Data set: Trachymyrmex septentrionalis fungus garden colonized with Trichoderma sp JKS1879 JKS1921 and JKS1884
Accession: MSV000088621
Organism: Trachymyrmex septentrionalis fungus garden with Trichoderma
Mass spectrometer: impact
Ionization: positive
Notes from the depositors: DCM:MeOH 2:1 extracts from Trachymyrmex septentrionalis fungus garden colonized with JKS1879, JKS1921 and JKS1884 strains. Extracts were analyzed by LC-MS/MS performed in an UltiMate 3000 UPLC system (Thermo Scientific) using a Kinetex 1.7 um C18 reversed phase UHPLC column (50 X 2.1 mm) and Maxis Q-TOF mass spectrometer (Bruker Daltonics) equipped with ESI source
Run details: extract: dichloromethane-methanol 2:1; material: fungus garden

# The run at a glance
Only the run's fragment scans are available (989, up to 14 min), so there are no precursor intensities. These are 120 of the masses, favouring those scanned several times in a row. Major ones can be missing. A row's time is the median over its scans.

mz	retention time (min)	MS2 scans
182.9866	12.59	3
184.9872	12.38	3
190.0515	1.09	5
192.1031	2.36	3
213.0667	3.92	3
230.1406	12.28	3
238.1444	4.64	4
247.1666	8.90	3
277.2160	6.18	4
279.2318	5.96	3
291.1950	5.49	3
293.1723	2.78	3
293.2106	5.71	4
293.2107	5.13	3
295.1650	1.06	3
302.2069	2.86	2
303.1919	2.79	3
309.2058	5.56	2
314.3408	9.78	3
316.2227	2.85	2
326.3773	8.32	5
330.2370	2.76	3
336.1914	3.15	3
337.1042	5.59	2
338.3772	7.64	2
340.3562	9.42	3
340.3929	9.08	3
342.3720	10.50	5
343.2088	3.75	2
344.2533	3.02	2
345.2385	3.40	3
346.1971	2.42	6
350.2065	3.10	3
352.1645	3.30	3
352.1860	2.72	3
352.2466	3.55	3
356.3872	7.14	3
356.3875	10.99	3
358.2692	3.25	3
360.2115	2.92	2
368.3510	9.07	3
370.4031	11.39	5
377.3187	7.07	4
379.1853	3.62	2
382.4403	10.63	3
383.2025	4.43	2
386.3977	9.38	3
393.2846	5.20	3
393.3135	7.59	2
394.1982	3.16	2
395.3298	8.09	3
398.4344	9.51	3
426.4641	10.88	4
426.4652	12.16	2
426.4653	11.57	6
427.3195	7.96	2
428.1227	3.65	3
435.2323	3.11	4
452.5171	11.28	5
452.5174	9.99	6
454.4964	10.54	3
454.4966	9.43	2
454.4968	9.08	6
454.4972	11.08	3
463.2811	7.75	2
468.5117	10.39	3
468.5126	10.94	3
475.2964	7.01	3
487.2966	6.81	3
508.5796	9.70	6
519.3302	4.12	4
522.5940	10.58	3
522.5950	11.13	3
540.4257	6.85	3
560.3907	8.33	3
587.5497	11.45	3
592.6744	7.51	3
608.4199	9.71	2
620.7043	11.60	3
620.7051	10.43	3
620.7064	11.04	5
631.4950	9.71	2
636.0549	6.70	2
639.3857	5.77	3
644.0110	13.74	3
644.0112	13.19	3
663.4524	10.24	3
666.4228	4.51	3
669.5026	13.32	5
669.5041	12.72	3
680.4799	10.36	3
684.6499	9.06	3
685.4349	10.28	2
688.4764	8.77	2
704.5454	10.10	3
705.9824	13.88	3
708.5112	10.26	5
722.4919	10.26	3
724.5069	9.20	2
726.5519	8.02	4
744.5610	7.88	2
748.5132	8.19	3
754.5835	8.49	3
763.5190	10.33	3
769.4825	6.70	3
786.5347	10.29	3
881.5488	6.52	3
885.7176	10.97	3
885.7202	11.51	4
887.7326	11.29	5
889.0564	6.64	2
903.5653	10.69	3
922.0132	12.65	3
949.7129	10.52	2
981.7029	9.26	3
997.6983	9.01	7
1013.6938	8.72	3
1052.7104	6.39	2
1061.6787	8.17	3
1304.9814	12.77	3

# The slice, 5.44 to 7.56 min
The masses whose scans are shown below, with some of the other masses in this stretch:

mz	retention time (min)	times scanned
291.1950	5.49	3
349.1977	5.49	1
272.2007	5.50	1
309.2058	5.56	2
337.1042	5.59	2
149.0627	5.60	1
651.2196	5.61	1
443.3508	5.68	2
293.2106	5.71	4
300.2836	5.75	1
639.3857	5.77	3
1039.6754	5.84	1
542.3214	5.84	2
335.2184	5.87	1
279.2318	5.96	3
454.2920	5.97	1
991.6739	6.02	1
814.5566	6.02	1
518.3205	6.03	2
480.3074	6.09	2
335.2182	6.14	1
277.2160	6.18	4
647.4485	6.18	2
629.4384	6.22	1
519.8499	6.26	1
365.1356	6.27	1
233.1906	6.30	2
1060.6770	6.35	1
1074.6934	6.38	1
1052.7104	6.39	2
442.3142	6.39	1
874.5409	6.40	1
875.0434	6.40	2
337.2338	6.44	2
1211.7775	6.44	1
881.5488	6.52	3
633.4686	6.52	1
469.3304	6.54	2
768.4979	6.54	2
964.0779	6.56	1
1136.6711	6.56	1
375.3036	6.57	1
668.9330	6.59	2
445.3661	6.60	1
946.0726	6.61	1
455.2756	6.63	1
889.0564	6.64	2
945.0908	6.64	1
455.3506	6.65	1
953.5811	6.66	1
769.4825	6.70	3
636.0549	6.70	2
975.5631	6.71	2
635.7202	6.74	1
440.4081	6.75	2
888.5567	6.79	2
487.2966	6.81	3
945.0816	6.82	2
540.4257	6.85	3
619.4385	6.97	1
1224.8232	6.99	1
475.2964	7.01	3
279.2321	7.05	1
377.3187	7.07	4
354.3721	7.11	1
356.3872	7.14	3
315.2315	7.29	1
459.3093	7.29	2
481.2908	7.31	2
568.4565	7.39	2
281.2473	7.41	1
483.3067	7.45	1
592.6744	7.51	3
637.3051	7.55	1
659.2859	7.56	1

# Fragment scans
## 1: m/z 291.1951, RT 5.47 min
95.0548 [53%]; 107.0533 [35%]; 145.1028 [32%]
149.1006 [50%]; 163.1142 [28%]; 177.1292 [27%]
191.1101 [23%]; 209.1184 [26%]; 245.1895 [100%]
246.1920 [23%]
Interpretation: Ion formula C18H27O3+; adduct and structure open. Much of the strong signal is not assigned to this ion.

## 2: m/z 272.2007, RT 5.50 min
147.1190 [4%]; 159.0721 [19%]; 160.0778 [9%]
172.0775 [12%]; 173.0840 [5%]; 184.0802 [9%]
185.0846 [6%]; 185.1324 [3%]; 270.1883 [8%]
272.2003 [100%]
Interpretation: Ion C18H26NO+, likely [M+H]+ of C18H25NO; structure open.

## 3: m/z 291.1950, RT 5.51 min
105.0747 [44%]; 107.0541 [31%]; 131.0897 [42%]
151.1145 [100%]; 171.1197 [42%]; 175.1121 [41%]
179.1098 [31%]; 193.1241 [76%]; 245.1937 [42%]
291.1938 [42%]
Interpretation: Best ion formula, uncertain: C18H27O3+. This scan alone may not settle the call. Much of the strong signal is not assigned to this ion.

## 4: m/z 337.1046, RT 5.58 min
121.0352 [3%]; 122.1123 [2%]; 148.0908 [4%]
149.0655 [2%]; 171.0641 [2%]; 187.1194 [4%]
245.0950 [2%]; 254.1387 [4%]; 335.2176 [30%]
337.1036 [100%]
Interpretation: Ion formula C18H18NaO5+; adduct and structure open. Another ion of the same compound would help confirm this.

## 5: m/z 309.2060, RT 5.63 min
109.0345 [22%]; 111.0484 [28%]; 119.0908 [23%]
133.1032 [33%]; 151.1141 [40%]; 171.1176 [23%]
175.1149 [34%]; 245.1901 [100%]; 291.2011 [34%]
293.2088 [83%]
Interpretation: Ion formula C18H29O4+; adduct and structure open. Much of the strong signal is not assigned to this ion.

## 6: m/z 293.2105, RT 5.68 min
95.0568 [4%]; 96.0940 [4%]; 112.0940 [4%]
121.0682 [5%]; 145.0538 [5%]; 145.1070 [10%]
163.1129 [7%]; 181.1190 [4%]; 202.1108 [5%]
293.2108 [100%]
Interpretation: Best ion formula, uncertain: C18H29O3+.

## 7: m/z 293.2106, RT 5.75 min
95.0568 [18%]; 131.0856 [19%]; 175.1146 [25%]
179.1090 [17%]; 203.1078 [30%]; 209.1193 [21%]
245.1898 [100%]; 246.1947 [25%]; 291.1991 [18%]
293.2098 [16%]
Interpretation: Ion formula C18H29O3+; adduct and structure open. Much of the strong signal is not assigned to this ion.

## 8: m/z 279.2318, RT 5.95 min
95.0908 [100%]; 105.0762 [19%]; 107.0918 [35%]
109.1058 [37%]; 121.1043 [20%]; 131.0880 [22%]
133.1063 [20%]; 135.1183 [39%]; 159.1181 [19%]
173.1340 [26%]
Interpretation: Best ion formula, uncertain: C18H31O2+. This scan alone may not settle the call. Much of the strong signal is not assigned to this ion.

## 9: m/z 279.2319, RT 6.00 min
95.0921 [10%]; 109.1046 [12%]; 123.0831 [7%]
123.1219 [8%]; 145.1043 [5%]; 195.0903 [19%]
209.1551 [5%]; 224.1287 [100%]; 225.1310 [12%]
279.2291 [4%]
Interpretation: Ion formula C18H31O2+; adduct and structure open. This scan alone may not settle the call. Much of the strong signal is not assigned to this ion.

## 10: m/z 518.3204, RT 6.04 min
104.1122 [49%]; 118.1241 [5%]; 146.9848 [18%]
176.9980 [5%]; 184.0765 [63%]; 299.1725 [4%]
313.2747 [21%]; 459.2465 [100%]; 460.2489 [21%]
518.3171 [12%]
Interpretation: Ion formula C24H50NNaO7P+; adduct and structure open.

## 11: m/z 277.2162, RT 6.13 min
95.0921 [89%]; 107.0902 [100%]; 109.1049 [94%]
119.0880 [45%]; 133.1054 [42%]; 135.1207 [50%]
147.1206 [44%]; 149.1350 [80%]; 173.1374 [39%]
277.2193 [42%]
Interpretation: Best ion formula, uncertain: C18H29O2+. This scan alone may not settle the call. Much of the strong signal is not assigned to this ion.

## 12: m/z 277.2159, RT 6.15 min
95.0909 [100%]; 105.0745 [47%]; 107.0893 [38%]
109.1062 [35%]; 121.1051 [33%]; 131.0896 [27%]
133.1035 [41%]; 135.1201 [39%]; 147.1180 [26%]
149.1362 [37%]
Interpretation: Best ion formula, uncertain: C18H29O2+. This scan alone may not settle the call. Much of the strong signal is not assigned to this ion.

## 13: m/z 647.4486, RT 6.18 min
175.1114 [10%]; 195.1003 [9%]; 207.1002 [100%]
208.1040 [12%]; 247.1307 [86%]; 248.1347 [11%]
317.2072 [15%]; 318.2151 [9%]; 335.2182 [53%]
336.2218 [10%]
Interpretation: Best ion formula, uncertain: C36H64NaO8+. Estimated probability 0.59.
Fragment ions: m/z 195.1003 C9H16NaO3+ | m/z 207.1002 C10H16NaO3+ | m/z 247.1307 C13H20NaO3+

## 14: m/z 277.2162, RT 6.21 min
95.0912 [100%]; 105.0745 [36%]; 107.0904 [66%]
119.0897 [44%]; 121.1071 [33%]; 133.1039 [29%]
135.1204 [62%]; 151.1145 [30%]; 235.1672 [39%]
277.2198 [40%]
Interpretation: Ion formula C18H29O2+; adduct and structure open. This scan alone may not settle the call. Much of the strong signal is not assigned to this ion.

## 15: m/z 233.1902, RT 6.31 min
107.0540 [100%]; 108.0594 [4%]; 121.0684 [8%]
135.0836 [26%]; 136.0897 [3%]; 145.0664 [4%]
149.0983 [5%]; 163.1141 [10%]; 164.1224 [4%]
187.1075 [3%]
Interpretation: Best ion formula, uncertain: C16H25O+. The call may need more than this one scan. Much of the strong signal is not assigned to this ion.

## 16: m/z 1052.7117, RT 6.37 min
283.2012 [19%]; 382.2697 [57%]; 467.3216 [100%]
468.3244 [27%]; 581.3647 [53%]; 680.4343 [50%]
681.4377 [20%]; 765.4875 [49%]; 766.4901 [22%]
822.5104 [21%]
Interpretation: [M+H]+ of C51H93N11O12; a weak lead is CCCCCCCC(=O)NC(C)(CC)C(=O)NCC(=O)NC(C(=O)NC(C)(C)C(=O)NCC(=O)NCC(=O)NC(C(=O)NC(C)(C)C(=O)NCC(=O)NC(C(=O)NC(CO)CC(C)C)C(C)CC)C(C)C)C(C)C or something close to it. Estimated probability 0.52. Likely class: Polypeptides.
Candidates for C51H93N11O12 [M+H]+, with the chance of each: CCCCCCCC(=O)NC(C)(CC)C(=O)NCC(=O)NC(C(=O)NC(C)(C)C(=O)NCC(=O)NCC(=O)NC(C(=O)NC(C)(C)C(=O)NCC(=O)NC(C(=O)NC(CO)CC(C)C)C(C)CC)C(C)C)C(C)C (31%) | Hypocrin NPDG G, CCCCCCCC(=O)NC(C)(C)C(=O)NCC(=O)NC(CC(C)C)C(=O)NC(C)(C)C(=O)NCC(=O)NCC(=O)NC(C(=O)NC(C)(C)C(=O)NCC(=O)NC(C(=O)NC(CO)CC(C)C)C(C)CC)C(C)C (4%) | other (65%)

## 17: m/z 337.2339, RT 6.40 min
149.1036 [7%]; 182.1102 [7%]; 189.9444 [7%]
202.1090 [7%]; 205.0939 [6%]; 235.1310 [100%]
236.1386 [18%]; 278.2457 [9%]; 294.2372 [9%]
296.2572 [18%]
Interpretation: Likely Dibutyl sebacate, CCCCOC(=O)CCCCCCCCC(=O)OCCCC or a close isomer (C18H34O4, [M+Na]+). This scan alone may not settle the call. Estimated probability 0.74.
Fragment ions: m/z 235.1310 C12H20NaO3+ loss of C6H14O
Candidates for C18H34O4 [M+Na]+, with the chance of each: Dibutyl sebacate, CCCCOC(=O)CCCCCCCCC(=O)OCCCC (42%) | other (58%)

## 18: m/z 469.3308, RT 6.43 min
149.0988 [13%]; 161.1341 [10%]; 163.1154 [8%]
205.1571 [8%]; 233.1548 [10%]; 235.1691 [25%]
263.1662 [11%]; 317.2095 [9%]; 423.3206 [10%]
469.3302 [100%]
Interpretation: Ion formula C30H45O4+; adduct and structure open.

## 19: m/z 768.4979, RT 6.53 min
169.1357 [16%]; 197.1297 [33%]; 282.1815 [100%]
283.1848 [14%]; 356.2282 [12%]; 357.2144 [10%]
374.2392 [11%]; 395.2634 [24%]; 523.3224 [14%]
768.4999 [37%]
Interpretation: Best ion formula, uncertain: C36H66N9O9+. Estimated probability 0.55.
Fragment ions: m/z 169.1357 C9H17N2O+ | m/z 197.1297 C10H17N2O2+ | m/z 523.3224 C20H43N8O8+ | m/z 768.4999 C36H66N9O9+ (precursor)

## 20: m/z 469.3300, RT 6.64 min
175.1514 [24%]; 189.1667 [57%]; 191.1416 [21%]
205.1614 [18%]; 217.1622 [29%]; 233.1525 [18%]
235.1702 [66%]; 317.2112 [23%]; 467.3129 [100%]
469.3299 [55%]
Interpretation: Best ion formula, uncertain: C30H45O4+. This scan alone may not settle the call.

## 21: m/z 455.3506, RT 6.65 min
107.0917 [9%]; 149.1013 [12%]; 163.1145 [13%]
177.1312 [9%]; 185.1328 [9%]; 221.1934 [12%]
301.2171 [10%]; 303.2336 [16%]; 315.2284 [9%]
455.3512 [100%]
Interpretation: Ion formula C30H47O3+; adduct and structure open.

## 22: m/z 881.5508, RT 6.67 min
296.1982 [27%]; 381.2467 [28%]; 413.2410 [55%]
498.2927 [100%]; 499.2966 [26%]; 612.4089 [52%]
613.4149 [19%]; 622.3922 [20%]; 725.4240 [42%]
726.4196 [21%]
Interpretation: No confident formula. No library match.

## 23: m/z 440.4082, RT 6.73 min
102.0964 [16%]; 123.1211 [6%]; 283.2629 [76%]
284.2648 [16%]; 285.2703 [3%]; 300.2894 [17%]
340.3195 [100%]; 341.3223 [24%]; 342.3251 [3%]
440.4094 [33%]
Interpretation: Best ion formula, uncertain: C27H54NO3+. This scan alone may not settle the call.

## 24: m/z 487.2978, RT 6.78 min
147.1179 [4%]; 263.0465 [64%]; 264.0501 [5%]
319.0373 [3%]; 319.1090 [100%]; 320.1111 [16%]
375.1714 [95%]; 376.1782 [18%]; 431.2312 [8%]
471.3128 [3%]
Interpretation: Tentatively CC(C)(C)c1cc2c(c(C(C)(C)C)c1)OP(=O)(O)Oc1c(cc(C(C)(C)C)cc1C(C)(C)C)C2 (C29H43O4P, [M+H]+). Estimated probability 0.57.
Fragment ions: m/z 263.0465 C13H12O4P+ | m/z 319.1090 C17H20O4P+ loss of C12H24 | m/z 375.1714 C21H28O4P+ loss of C8H16
Candidates for C29H43O4P [M+H]+, with the chance of each: CC(C)(C)c1cc2c(c(C(C)(C)C)c1)OP(=O)(O)Oc1c(cc(C(C)(C)C)cc1C(C)(C)C)C2 (57%) | other (43%)

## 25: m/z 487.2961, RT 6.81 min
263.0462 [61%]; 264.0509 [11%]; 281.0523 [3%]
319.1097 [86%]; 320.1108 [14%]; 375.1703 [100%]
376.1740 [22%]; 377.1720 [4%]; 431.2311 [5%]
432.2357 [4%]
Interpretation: Best ion formula, uncertain: C29H44O4P+. This scan alone may not settle the call.

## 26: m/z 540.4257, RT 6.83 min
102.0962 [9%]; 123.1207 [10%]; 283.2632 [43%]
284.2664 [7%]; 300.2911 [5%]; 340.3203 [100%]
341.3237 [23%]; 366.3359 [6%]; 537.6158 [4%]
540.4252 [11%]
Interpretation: Ion C31H58NO6+, likely [M+H]+ of C31H57NO6; structure open. Estimated probability 0.81. Likely class: Fatty Acyls.
Fragment ions: m/z 283.2632 C18H35O2+ | m/z 300.2911 C18H38NO2+ | m/z 340.3203 C21H42NO2+ | m/z 366.3359 C23H44NO2+ loss of C8H14O4 | m/z 540.4252 C31H58NO6+ (precursor)
Candidates for C31H57NO6 [M+H]+, with the chance of each: CCCCCCCCCCCCCCCC(=O)OCCN1C(C)(C)CC(OC(=O)CCC(=O)O)CC1(C)C (in silico) (23%) | other (77%)

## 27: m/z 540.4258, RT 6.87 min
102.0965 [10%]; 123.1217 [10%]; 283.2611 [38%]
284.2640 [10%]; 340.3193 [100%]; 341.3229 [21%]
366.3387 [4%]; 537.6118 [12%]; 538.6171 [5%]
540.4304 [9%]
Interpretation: Ion formula C31H58NO6+; adduct and structure open. This scan alone may not settle the call.

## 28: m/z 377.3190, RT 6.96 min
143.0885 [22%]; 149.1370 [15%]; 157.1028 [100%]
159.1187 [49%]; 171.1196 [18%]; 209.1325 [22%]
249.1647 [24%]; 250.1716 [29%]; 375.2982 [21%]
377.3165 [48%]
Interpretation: Best ion formula, uncertain: C28H41+. Estimated probability 0.58.
Fragment ions: m/z 157.1028 C12H13+ | m/z 159.1187 C12H15+ | m/z 209.1325 C16H17+ loss of C12H24 | m/z 249.1647 C19H21+ loss of C9H20 | m/z 250.1716 C19H22+•
Candidates for C28H40 [M+H]+, with the chance of each: Cc1cccc2c1CCC1(C)C2CC=C2C3C(C)C(C)CCC3(C)CCC21C (10%) | Cc1cccc2c1CCC1(C)C2CC=C2C3CC(C)(C)CCC3(C)CCC21C (6%) | Cc1c2c(cc3c1CCC1(C)C3CCC1C(C)C=CC(C)C(C)C)CCC=C2 (5%) | other (79%)

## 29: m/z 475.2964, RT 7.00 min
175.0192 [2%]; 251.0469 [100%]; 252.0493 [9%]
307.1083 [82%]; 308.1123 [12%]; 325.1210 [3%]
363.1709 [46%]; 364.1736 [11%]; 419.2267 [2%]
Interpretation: Ion formula C28H44O4P+; adduct and structure open. This scan alone may not settle the call.

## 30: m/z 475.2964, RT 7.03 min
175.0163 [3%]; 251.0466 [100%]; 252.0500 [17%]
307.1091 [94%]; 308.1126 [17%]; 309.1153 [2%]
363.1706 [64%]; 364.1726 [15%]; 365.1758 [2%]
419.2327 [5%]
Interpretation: Ion C28H44O4P+, likely [M+H]+ of C28H43O4P; structure open. Estimated probability 0.90. Likely class: Organic phosphoric acids and derivatives.
Fragment ions: m/z 251.0466 C12H12O4P+ | m/z 307.1091 C16H20O4P+ loss of C12H24

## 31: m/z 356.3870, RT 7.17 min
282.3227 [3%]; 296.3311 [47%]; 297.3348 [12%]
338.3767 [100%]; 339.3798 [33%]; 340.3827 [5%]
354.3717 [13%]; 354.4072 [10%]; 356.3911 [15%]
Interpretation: Ion formula C23H50NO+; adduct and structure open. This scan alone may not settle the call.

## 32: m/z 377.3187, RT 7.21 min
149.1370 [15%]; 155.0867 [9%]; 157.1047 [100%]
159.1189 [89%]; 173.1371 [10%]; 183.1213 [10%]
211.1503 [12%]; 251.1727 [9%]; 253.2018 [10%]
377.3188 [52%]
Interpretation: By mass alone: 159.1189 C12H15+, 155.0867 C12H11+. No confident formula. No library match.

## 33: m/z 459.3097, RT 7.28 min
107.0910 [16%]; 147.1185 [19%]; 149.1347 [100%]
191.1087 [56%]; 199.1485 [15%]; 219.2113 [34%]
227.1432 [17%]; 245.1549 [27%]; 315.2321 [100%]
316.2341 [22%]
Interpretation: Ion C28H43O5+, likely [M+H]+ of C28H42O5; structure open. Estimated probability 0.85.
Fragment ions: m/z 147.1185 C11H15+ | m/z 191.1087 C12H15O2+ | m/z 199.1485 C15H19+ | m/z 219.2113 C16H27+ | m/z 227.1432 C16H19O+ | m/z 245.1549 C16H21O2+ | m/z 315.2321 C21H31O2+ loss of C7H12O3
Candidates for C28H42O5 [M+H]+, with the chance of each: Chaxine B, CC(C)C(C)C=CC(C)C1CCC2C(=CC(=O)OC3(C)CCC(O)CC3=O)C(=O)CCC21C (19%) | other (81%)

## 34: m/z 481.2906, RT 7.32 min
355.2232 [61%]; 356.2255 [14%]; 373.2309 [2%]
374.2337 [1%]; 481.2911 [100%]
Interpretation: Appears at about the same time as scan 33, and together they fit one molecule, C28H42O5, as [M+H]+ there and [M+Na]+ here. That would make the ion C28H42NaO5+.

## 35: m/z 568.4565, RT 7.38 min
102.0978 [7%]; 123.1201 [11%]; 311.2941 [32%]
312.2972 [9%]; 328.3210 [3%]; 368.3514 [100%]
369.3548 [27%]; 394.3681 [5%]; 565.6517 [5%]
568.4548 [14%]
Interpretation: Ion C33H62NO6+, likely [M+H]+ of C33H61NO6; structure open. This scan alone may not settle the call. Estimated probability 0.80.
Fragment ions: m/z 311.2941 C20H39O2+ | m/z 368.3514 C23H46NO2+ | m/z 394.3681 C25H48NO2+ loss of C8H14O4 | m/z 568.4548 C33H62NO6+ (precursor)
Candidates for C33H61NO6 [M+H]+, with the chance of each: CCCCCCCCCCCCCCCCCC(=O)OCCN1C(C)(C)CC(OC(=O)CCC(=O)O)CC1(C)C (in silico) (16%) | other (84%)

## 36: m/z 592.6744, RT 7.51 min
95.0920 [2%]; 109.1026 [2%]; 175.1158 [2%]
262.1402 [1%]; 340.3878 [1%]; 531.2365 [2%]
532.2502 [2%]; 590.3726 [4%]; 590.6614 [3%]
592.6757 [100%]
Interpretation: Best ion formula, uncertain: C41H86N+. This scan alone may not settle the call.

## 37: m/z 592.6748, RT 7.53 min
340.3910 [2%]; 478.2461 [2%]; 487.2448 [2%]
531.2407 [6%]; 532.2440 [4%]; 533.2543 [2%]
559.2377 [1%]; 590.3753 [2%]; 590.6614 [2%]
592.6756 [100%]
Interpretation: Best ion formula, uncertain: C41H86N+. This scan alone may not settle the call.

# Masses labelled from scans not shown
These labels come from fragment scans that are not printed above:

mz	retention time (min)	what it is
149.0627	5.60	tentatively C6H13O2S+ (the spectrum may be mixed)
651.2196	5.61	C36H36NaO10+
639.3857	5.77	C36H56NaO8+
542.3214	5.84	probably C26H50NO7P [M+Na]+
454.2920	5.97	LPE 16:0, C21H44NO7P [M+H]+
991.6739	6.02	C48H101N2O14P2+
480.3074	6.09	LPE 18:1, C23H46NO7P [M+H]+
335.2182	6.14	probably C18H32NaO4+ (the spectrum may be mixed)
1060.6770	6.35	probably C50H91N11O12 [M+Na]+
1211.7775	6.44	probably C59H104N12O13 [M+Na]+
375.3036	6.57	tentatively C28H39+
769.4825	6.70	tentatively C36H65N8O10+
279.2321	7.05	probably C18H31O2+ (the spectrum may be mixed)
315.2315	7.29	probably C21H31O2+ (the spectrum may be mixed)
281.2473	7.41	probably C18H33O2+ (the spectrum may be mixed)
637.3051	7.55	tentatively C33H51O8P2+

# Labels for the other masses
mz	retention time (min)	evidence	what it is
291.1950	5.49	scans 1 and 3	probably C18H27O3+ (the spectrum may be mixed)
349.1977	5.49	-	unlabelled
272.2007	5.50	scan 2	probably C18H25NO [M+H]+
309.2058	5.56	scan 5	probably C18H29O4+ (the spectrum may be mixed)
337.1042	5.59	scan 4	probably C18H18NaO5+
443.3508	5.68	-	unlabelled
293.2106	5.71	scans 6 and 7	tentatively C18H29O3+
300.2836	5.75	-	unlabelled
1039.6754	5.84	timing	probably [2M+H]+ of the molecule that gives 542.3214 (C26H50NO7P)
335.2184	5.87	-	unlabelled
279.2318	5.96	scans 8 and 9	tentatively C18H31O2+ (the spectrum may be mixed)
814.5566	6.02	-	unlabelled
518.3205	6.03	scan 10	probably C24H50NNaO7P+
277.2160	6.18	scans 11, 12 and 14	tentatively C18H29O2+ (the spectrum may be mixed)
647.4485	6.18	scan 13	tentatively C36H64NaO8+
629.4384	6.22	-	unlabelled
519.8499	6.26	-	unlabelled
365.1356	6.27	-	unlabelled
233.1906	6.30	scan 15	tentatively C16H25O+ (the spectrum may be mixed)
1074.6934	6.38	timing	probably [M+Na]+ of the molecule that gives 1052.7104 (C51H93N11O12)
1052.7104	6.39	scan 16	tentatively CCCCCCCC(=O)NC(C)(CC)C(=O)NCC(=O)NC(C(=O)NC(C)(C)C(=O)NCC(=O)NCC(=O)NC(C(=O)NC(C)(C)C(=O)NCC(=O)NC(C(=O)NC(CO)CC(C)C)C(C)CC)C(C)C)C(C)C or an isomer, C51H93N11O12 [M+H]+
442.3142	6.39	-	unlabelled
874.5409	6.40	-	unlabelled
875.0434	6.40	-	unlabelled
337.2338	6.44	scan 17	likely Dibutyl sebacate or an isomer, C18H34O4 [M+Na]+, usually a lab contaminant
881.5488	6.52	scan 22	unlabelled
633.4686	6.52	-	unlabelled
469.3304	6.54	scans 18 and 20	probably C30H45O4+
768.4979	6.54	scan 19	tentatively C36H66N9O9+
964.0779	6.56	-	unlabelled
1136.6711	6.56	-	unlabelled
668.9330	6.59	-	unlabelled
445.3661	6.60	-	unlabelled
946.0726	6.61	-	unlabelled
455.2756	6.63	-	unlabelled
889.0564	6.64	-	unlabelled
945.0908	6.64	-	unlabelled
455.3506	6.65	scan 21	probably C30H47O3+
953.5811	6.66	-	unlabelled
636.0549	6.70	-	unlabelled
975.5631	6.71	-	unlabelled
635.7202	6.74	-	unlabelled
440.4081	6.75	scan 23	tentatively C27H54NO3+
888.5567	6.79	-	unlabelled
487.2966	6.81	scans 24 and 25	tentatively CC(C)(C)c1cc2c(c(C(C)(C)C)c1)OP(=O)(O)Oc1c(cc(C(C)(C)C)cc1C(C)(C)C)C2, C29H43O4P [M+H]+, usually a lab contaminant
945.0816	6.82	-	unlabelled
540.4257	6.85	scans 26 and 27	probably C31H57NO6 [M+H]+
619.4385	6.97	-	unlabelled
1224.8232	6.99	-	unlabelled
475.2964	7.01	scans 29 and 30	probably C28H43O4P [M+H]+
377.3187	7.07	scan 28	tentatively C28H41+
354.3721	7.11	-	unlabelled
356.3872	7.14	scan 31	probably C23H50NO+
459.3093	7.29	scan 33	probably C28H42O5 [M+H]+
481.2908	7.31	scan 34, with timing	probably [M+Na]+ of the molecule that gives 459.3093 (C28H42O5)
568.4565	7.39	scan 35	probably C33H61NO6 [M+H]+
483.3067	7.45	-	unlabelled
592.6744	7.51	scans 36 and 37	tentatively C41H86N+
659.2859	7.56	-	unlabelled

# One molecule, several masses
- At 5.84 min, 2 masses probably come from one molecule, C26H50NO7P: 542.3214 [M+Na]+ and 1039.6754 [2M+H]+.
- At 6.39 min, 2 masses probably come from one molecule, tentatively CCCCCCCC(=O)NC(C)(CC)C(=O)NCC(=O)NC(C(=O)NC(C)(C)C(=O)NCC(=O)NCC(=O)NC(C(=O)NC(C)(C)C(=O)NCC(=O)NC(C(=O)NC(CO)CC(C)C)C(C)CC)C(C)C)C(C)C or an isomer (C51H93N11O12): 1052.7104 [M+H]+ and 1074.6934 [M+Na]+.
- At 7.29 min, 2 masses probably come from one molecule, C28H42O5: 459.3093 [M+H]+ and 481.2908 [M+Na]+.